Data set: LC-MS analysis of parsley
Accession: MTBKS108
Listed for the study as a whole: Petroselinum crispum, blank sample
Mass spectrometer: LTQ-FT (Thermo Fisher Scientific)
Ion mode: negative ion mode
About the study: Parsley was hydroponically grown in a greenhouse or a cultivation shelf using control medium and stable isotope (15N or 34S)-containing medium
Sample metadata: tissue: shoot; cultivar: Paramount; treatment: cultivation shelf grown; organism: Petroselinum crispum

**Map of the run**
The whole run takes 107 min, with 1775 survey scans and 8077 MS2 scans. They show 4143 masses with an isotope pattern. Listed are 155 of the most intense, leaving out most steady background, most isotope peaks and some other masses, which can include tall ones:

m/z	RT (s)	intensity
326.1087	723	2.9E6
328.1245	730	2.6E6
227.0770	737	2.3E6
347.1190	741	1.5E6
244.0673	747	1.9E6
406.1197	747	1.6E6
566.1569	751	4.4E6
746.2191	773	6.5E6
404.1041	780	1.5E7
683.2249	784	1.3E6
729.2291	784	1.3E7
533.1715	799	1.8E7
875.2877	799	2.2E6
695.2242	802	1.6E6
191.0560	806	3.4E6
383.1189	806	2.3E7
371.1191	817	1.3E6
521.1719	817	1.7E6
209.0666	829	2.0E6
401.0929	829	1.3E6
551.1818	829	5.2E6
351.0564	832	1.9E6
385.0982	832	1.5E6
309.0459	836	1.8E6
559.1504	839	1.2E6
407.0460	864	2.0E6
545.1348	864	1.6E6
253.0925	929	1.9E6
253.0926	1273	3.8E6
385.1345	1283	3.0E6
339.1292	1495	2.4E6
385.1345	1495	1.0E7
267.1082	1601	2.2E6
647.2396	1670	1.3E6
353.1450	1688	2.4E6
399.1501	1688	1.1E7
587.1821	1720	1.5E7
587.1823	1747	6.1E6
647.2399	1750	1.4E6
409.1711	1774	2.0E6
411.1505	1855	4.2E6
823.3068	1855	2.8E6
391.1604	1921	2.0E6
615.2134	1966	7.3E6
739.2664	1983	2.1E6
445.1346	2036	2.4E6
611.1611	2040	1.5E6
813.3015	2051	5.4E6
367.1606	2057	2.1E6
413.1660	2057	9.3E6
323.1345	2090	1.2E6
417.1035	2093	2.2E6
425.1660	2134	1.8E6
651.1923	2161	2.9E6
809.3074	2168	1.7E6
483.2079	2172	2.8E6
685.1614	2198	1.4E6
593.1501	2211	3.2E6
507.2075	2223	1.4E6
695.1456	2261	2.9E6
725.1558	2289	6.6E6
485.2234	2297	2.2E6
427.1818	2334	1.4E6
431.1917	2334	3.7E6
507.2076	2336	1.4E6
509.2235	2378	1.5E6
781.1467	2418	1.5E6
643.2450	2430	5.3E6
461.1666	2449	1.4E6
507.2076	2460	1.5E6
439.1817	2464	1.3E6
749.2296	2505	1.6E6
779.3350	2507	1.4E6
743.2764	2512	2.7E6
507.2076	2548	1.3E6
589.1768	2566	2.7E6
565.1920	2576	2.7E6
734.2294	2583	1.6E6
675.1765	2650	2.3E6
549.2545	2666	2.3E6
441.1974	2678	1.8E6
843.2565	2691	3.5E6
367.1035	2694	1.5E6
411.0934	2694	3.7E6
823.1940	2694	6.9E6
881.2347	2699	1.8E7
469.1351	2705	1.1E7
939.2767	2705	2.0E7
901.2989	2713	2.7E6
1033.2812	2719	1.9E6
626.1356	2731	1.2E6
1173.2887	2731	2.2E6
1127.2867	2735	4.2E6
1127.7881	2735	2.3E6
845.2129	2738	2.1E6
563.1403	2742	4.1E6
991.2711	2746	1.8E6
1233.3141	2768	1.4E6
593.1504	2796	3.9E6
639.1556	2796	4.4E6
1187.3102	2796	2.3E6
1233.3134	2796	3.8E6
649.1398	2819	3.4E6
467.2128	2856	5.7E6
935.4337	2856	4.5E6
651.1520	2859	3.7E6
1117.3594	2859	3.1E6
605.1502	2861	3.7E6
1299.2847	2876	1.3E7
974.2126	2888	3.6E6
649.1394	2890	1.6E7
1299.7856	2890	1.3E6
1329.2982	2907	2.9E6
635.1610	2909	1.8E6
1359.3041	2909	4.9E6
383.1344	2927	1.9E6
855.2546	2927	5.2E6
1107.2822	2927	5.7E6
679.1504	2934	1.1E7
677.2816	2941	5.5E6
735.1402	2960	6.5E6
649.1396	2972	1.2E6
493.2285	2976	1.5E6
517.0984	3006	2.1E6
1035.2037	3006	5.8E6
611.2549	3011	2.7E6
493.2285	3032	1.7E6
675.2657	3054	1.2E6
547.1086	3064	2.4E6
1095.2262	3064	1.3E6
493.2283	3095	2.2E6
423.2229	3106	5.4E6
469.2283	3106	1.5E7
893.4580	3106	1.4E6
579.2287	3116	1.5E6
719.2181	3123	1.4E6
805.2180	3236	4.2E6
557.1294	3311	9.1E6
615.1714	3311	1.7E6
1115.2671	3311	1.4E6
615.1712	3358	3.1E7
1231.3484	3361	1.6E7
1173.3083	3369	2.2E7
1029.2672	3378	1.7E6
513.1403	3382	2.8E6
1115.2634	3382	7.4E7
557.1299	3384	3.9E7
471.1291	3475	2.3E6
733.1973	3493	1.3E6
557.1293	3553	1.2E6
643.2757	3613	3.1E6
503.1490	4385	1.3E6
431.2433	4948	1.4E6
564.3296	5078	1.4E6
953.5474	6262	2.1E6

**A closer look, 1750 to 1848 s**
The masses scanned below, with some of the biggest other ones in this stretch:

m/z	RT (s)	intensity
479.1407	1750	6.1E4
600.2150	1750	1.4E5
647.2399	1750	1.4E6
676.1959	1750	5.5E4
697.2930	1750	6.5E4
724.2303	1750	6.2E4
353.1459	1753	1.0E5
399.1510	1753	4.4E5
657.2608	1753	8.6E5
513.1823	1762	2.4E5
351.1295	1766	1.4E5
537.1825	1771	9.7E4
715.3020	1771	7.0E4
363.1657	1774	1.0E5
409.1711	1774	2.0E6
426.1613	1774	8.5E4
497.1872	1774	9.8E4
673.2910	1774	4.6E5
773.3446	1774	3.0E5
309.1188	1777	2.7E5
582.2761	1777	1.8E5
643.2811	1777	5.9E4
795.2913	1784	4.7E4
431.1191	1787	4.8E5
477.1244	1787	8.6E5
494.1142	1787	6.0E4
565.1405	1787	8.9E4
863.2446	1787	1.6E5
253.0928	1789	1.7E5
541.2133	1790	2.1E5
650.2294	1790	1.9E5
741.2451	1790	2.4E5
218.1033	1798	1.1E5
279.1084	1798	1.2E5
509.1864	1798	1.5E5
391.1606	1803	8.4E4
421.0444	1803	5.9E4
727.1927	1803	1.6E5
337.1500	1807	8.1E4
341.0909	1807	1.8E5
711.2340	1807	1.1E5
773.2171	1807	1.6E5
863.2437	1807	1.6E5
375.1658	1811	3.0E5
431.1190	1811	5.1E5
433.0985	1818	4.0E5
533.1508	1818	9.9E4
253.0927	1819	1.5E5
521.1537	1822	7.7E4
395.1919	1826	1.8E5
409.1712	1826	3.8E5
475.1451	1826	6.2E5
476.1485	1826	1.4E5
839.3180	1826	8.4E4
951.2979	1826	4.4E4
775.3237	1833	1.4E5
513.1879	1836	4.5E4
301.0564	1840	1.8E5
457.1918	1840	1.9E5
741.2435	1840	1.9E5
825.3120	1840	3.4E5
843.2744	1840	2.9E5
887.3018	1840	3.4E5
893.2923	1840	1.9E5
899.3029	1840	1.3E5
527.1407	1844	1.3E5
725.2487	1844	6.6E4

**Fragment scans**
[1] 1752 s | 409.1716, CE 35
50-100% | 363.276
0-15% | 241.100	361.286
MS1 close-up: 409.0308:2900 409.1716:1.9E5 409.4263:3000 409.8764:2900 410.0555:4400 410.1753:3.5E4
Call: Ion formula probably C17H29O11-. This scan alone may not settle the call. Some main peaks are unassigned, so the spectrum may be mixed.

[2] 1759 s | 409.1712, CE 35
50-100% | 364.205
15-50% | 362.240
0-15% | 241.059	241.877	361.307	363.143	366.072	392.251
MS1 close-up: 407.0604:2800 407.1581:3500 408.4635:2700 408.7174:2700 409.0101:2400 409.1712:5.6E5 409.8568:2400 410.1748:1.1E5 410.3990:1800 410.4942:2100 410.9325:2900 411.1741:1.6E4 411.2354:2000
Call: Composition C17H29O11-; not identified further. This scan alone may not settle the call. Some main peaks are unassigned, so the spectrum may be mixed.

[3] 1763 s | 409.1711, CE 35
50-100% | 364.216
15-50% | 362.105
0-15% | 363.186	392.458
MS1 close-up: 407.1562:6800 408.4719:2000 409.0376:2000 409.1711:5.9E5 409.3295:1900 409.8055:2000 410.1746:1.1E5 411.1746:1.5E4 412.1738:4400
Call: Composition C17H29O11-; not identified further. This scan alone may not settle the call. Some main peaks are unassigned, so the spectrum may be mixed.

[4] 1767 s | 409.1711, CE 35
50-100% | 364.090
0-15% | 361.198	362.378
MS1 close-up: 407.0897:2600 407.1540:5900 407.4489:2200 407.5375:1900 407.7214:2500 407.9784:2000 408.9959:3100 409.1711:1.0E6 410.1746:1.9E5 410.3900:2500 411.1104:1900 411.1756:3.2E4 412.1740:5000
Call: Composition C17H29O11-; not identified further. This scan alone may not settle the call. Some main peaks are unassigned, so the spectrum may be mixed.

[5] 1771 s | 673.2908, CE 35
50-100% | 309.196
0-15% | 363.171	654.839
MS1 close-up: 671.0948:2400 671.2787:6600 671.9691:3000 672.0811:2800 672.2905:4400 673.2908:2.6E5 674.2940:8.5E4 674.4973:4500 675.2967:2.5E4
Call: Candidate ion formulas, none certain: C41H41N2O7- 0.09. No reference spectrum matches.

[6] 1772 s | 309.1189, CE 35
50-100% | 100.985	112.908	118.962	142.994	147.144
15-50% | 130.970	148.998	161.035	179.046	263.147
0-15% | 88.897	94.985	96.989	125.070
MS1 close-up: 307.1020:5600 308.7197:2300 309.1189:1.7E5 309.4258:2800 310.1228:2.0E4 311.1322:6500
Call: Composition C12H21O9-; not identified further. This scan alone may not settle the call. Some main peaks are unassigned, so the spectrum may be mixed.

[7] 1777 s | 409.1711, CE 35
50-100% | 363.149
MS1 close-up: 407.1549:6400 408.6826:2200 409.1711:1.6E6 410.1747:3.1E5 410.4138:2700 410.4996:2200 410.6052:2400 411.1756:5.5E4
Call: Ion formula probably C17H29O11-. This scan alone may not settle the call. Some main peaks are unassigned, so the spectrum may be mixed.

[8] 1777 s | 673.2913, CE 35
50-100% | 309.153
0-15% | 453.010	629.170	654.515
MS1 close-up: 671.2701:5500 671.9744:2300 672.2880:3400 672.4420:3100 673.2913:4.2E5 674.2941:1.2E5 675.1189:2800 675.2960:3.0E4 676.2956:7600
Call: Candidate ion formulas, none certain: C41H41N2O7- 0.15. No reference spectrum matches.

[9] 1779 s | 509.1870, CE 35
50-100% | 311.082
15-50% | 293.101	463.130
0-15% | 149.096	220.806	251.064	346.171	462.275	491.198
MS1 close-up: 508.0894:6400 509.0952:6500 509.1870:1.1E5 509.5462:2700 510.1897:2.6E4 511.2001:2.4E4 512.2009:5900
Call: Candidate ion formulas, none certain: C27H30FN4OS2- 0.16. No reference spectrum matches.

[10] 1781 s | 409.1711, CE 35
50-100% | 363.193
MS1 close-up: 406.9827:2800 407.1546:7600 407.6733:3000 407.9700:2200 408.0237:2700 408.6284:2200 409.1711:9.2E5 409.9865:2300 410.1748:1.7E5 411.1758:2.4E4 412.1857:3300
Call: Ion formula probably C17H29O11-. This scan alone may not settle the call. Some main peaks are unassigned, so the spectrum may be mixed.

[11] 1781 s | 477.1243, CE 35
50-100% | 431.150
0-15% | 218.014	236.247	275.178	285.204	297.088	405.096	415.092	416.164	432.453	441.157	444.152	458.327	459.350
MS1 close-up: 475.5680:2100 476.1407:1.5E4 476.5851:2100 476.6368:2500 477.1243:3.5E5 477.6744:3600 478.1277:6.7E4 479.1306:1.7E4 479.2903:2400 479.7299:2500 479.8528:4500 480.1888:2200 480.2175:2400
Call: Ion formula probably C19H25O14-. This scan alone may not settle the call. Some main peaks are unassigned, so the spectrum may be mixed.

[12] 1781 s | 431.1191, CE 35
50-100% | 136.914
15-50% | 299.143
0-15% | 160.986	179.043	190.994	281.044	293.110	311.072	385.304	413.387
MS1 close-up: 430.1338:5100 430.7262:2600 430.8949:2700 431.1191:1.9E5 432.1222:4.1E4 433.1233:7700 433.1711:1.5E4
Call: Comes out with scan 11, and together they fit one molecule, C18H24O12, as [M+HCOO]- there and [M-H]- here. So this ion is probably C18H23O12-.

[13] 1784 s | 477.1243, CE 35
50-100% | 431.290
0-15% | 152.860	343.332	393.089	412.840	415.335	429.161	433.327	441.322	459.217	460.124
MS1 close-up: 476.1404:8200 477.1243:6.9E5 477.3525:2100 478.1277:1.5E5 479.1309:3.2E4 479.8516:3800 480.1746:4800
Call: Ion formula probably C19H25O14-. This scan alone may not settle the call. Some main peaks are unassigned, so the spectrum may be mixed.

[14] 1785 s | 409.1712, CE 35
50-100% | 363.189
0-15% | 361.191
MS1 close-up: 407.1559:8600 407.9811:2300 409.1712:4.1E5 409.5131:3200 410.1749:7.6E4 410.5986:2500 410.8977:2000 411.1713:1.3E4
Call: Ion formula probably C17H29O11-. This scan alone may not settle the call. Some main peaks are unassigned, so the spectrum may be mixed.

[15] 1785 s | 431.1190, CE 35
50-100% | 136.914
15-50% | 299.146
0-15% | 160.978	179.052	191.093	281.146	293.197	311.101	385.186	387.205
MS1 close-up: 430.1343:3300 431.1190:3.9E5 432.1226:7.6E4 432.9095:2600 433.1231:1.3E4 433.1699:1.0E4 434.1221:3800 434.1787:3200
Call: Comes out with scan 11, and together they fit one molecule, C18H24O12, as [M+HCOO]- there and [M-H]- here. The ion is then C18H23O12-.

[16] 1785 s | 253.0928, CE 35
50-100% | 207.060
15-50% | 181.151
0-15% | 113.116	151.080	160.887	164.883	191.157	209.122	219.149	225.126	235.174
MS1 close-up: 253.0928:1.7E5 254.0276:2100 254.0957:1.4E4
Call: Ion formula probably C9H17O8-. Some main peaks are unassigned, so the spectrum may be mixed.

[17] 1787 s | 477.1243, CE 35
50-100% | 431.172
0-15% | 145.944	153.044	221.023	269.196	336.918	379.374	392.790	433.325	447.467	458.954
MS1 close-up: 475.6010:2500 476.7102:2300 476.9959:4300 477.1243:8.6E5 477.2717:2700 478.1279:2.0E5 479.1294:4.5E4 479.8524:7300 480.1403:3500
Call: Ion formula probably C19H25O14-. This scan alone may not settle the call. Some main peaks are unassigned, so the spectrum may be mixed.

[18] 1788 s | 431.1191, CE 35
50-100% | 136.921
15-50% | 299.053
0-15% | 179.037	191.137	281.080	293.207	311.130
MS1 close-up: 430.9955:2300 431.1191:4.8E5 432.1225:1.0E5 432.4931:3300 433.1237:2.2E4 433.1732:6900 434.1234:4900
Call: Appears at about the same time as scan 11, and the two masses fit one molecule, C18H24O12, as [M+HCOO]- there and [M-H]- here. So this ion is probably C18H23O12-.

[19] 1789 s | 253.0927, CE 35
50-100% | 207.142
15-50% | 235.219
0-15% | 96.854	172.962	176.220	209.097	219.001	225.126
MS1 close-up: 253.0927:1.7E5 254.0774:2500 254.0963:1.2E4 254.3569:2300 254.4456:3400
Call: Ion formula probably C9H17O8-. Some main peaks are unassigned, so the spectrum may be mixed.

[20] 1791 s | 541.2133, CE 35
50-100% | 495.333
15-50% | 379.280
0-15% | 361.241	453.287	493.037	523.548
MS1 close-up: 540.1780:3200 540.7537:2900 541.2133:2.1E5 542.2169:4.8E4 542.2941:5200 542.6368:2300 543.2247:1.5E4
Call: Ion formula probably C22H37O15-. This scan alone may not settle the call. Some main peaks are unassigned, so the spectrum may be mixed.

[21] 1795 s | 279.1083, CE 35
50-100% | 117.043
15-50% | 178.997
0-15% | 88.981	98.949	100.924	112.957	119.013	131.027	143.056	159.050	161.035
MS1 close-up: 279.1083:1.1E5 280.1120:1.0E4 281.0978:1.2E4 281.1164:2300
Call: Composition C11H19O8-; not identified further. This scan alone may not settle the call. Some main peaks are unassigned, so the spectrum may be mixed.

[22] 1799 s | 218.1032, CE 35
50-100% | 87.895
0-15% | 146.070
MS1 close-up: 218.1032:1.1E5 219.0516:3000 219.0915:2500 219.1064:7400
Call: Composition C9H16NO5-; not identified further. This scan alone may not settle the call. Some main peaks are unassigned, so the spectrum may be mixed.

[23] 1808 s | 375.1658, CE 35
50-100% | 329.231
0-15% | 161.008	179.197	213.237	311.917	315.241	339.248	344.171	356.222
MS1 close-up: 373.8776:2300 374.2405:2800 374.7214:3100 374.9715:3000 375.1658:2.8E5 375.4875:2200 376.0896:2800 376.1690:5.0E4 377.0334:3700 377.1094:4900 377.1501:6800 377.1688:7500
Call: Ion formula probably C17H27O9-. Some main peaks are unassigned, so the spectrum may be mixed.

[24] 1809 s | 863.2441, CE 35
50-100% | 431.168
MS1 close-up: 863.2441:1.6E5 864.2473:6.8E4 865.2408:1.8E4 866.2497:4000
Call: Ion formula probably C36H47O24-. Another ion of the same compound would help confirm this.

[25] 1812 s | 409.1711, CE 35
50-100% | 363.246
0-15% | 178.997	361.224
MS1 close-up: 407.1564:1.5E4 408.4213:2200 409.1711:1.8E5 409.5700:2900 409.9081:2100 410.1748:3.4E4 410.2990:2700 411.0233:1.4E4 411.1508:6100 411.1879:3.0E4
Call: Ion formula probably C17H29O11-. This scan alone may not settle the call. Some main peaks are unassigned, so the spectrum may be mixed.

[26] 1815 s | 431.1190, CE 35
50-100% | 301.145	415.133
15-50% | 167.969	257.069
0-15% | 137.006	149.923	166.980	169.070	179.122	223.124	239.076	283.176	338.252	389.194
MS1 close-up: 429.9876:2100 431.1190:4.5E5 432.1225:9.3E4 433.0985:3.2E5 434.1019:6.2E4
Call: Composition C18H23O12-; not identified further. This scan alone may not settle the call. Some main peaks are unassigned, so the spectrum may be mixed.

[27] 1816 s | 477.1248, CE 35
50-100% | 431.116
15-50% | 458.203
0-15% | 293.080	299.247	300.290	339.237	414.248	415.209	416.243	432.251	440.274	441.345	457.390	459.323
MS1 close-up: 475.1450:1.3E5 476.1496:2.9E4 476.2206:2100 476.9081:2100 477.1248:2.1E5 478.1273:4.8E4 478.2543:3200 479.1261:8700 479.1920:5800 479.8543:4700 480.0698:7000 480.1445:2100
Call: Ion formula probably C19H25O14-.

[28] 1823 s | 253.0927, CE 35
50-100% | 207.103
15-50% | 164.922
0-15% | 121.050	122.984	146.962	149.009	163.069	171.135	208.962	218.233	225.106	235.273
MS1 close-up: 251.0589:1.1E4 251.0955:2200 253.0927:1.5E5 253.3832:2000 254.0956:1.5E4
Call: Ion formula probably C9H17O8-. This scan alone may not settle the call. Some main peaks are unassigned, so the spectrum may be mixed.

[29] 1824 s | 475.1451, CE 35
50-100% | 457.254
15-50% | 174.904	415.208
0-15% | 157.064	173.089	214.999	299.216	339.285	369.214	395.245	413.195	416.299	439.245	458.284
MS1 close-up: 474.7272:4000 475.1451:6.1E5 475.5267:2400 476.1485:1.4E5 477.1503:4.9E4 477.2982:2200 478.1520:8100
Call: Composition C20H27O13-; not identified further. This scan alone may not settle the call. Some main peaks are unassigned, so the spectrum may be mixed.

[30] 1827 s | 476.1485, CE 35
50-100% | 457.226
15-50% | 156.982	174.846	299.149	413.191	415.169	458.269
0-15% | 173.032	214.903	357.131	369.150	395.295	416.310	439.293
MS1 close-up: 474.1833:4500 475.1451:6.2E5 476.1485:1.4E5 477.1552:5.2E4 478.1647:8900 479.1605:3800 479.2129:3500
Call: Composition C20H27O13-; not identified further. The selected precursor is its M+1 isotope peak.

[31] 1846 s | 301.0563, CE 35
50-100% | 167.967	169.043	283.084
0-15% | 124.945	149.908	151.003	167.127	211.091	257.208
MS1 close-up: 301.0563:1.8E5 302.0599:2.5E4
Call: Composition C12H13O9-; not identified further. This scan alone may not settle the call. Some main peaks are unassigned, so the spectrum may be mixed.

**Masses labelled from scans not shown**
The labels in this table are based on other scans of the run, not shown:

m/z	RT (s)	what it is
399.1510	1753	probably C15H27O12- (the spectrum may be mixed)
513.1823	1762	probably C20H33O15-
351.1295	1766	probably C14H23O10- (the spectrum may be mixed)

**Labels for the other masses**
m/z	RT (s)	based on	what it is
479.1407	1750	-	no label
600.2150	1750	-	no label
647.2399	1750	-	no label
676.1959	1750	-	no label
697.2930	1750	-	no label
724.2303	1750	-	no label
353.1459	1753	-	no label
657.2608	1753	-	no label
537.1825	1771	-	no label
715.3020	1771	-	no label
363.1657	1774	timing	probably [M-H]- of the molecule that gives 409.1711 (tentatively C16H28O9)
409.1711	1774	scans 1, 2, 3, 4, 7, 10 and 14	tentatively C17H29O11- (the spectrum may be mixed), which with 363.1657 and 426.1613 fits [M+HCOO]- of C16H28O9
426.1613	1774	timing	probably [M+NO3]- of the molecule that gives 409.1711 (tentatively C16H28O9)
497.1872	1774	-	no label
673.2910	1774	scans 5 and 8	no label
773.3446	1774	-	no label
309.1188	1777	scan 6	probably C12H21O9- (the spectrum may be mixed)
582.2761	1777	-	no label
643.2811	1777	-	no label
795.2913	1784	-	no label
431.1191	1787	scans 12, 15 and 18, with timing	probably [M-H]- of the molecule that gives 477.1244 (tentatively C18H24O12)
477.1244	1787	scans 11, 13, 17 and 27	tentatively C19H25O14- (the spectrum may be mixed), which with 431.1191, 494.1142 and 863.2446 fits [M+HCOO]- of C18H24O12
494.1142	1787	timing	probably [M+NO3]- of the molecule that gives 477.1244 (tentatively C18H24O12)
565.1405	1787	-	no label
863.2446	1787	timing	probably [2M-H]- of the molecule that gives 477.1244 (tentatively C18H24O12)
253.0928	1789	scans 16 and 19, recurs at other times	tentatively C9H17O8- (the spectrum may be mixed) (perhaps background, or a peak's tail)
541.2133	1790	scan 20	tentatively C22H37O15- (the spectrum may be mixed)
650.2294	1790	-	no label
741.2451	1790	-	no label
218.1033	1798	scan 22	probably C9H16NO5- (the spectrum may be mixed)
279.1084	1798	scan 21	probably C11H19O8- (the spectrum may be mixed)
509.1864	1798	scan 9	no label
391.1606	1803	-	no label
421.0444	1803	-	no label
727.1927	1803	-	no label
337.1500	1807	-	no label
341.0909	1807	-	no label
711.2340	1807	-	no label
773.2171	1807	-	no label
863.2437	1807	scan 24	tentatively C36H47O24-
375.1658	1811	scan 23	tentatively C17H27O9- (the spectrum may be mixed)
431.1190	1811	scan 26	probably C18H23O12- (the spectrum may be mixed)
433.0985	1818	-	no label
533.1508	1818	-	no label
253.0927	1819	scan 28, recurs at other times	tentatively C9H17O8- (the spectrum may be mixed) (perhaps background, or a peak's tail)
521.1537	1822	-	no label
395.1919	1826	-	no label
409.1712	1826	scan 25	tentatively C17H29O11- (the spectrum may be mixed)
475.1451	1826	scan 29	probably C20H27O13- (the spectrum may be mixed)
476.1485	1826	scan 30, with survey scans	probably an isotope peak of 475.1451
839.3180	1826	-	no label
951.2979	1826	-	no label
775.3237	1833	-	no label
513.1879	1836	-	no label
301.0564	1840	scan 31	probably C12H13O9- (the spectrum may be mixed)
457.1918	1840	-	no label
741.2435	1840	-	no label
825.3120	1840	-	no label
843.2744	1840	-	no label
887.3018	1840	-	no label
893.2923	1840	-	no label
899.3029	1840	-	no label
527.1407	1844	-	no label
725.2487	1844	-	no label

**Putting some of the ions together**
- At 1774 s, 3 masses probably come from one molecule, C16H28O9: 409.1711 [M+HCOO]-, 363.1657 [M-H]- and 426.1613 [M+NO3]-.
- At 1787 s, 4 masses probably come from one molecule, C18H24O12: 477.1244 [M+HCOO]-, 431.1191 [M-H]-, 494.1142 [M+NO3]- and 863.2446 [2M-H]-.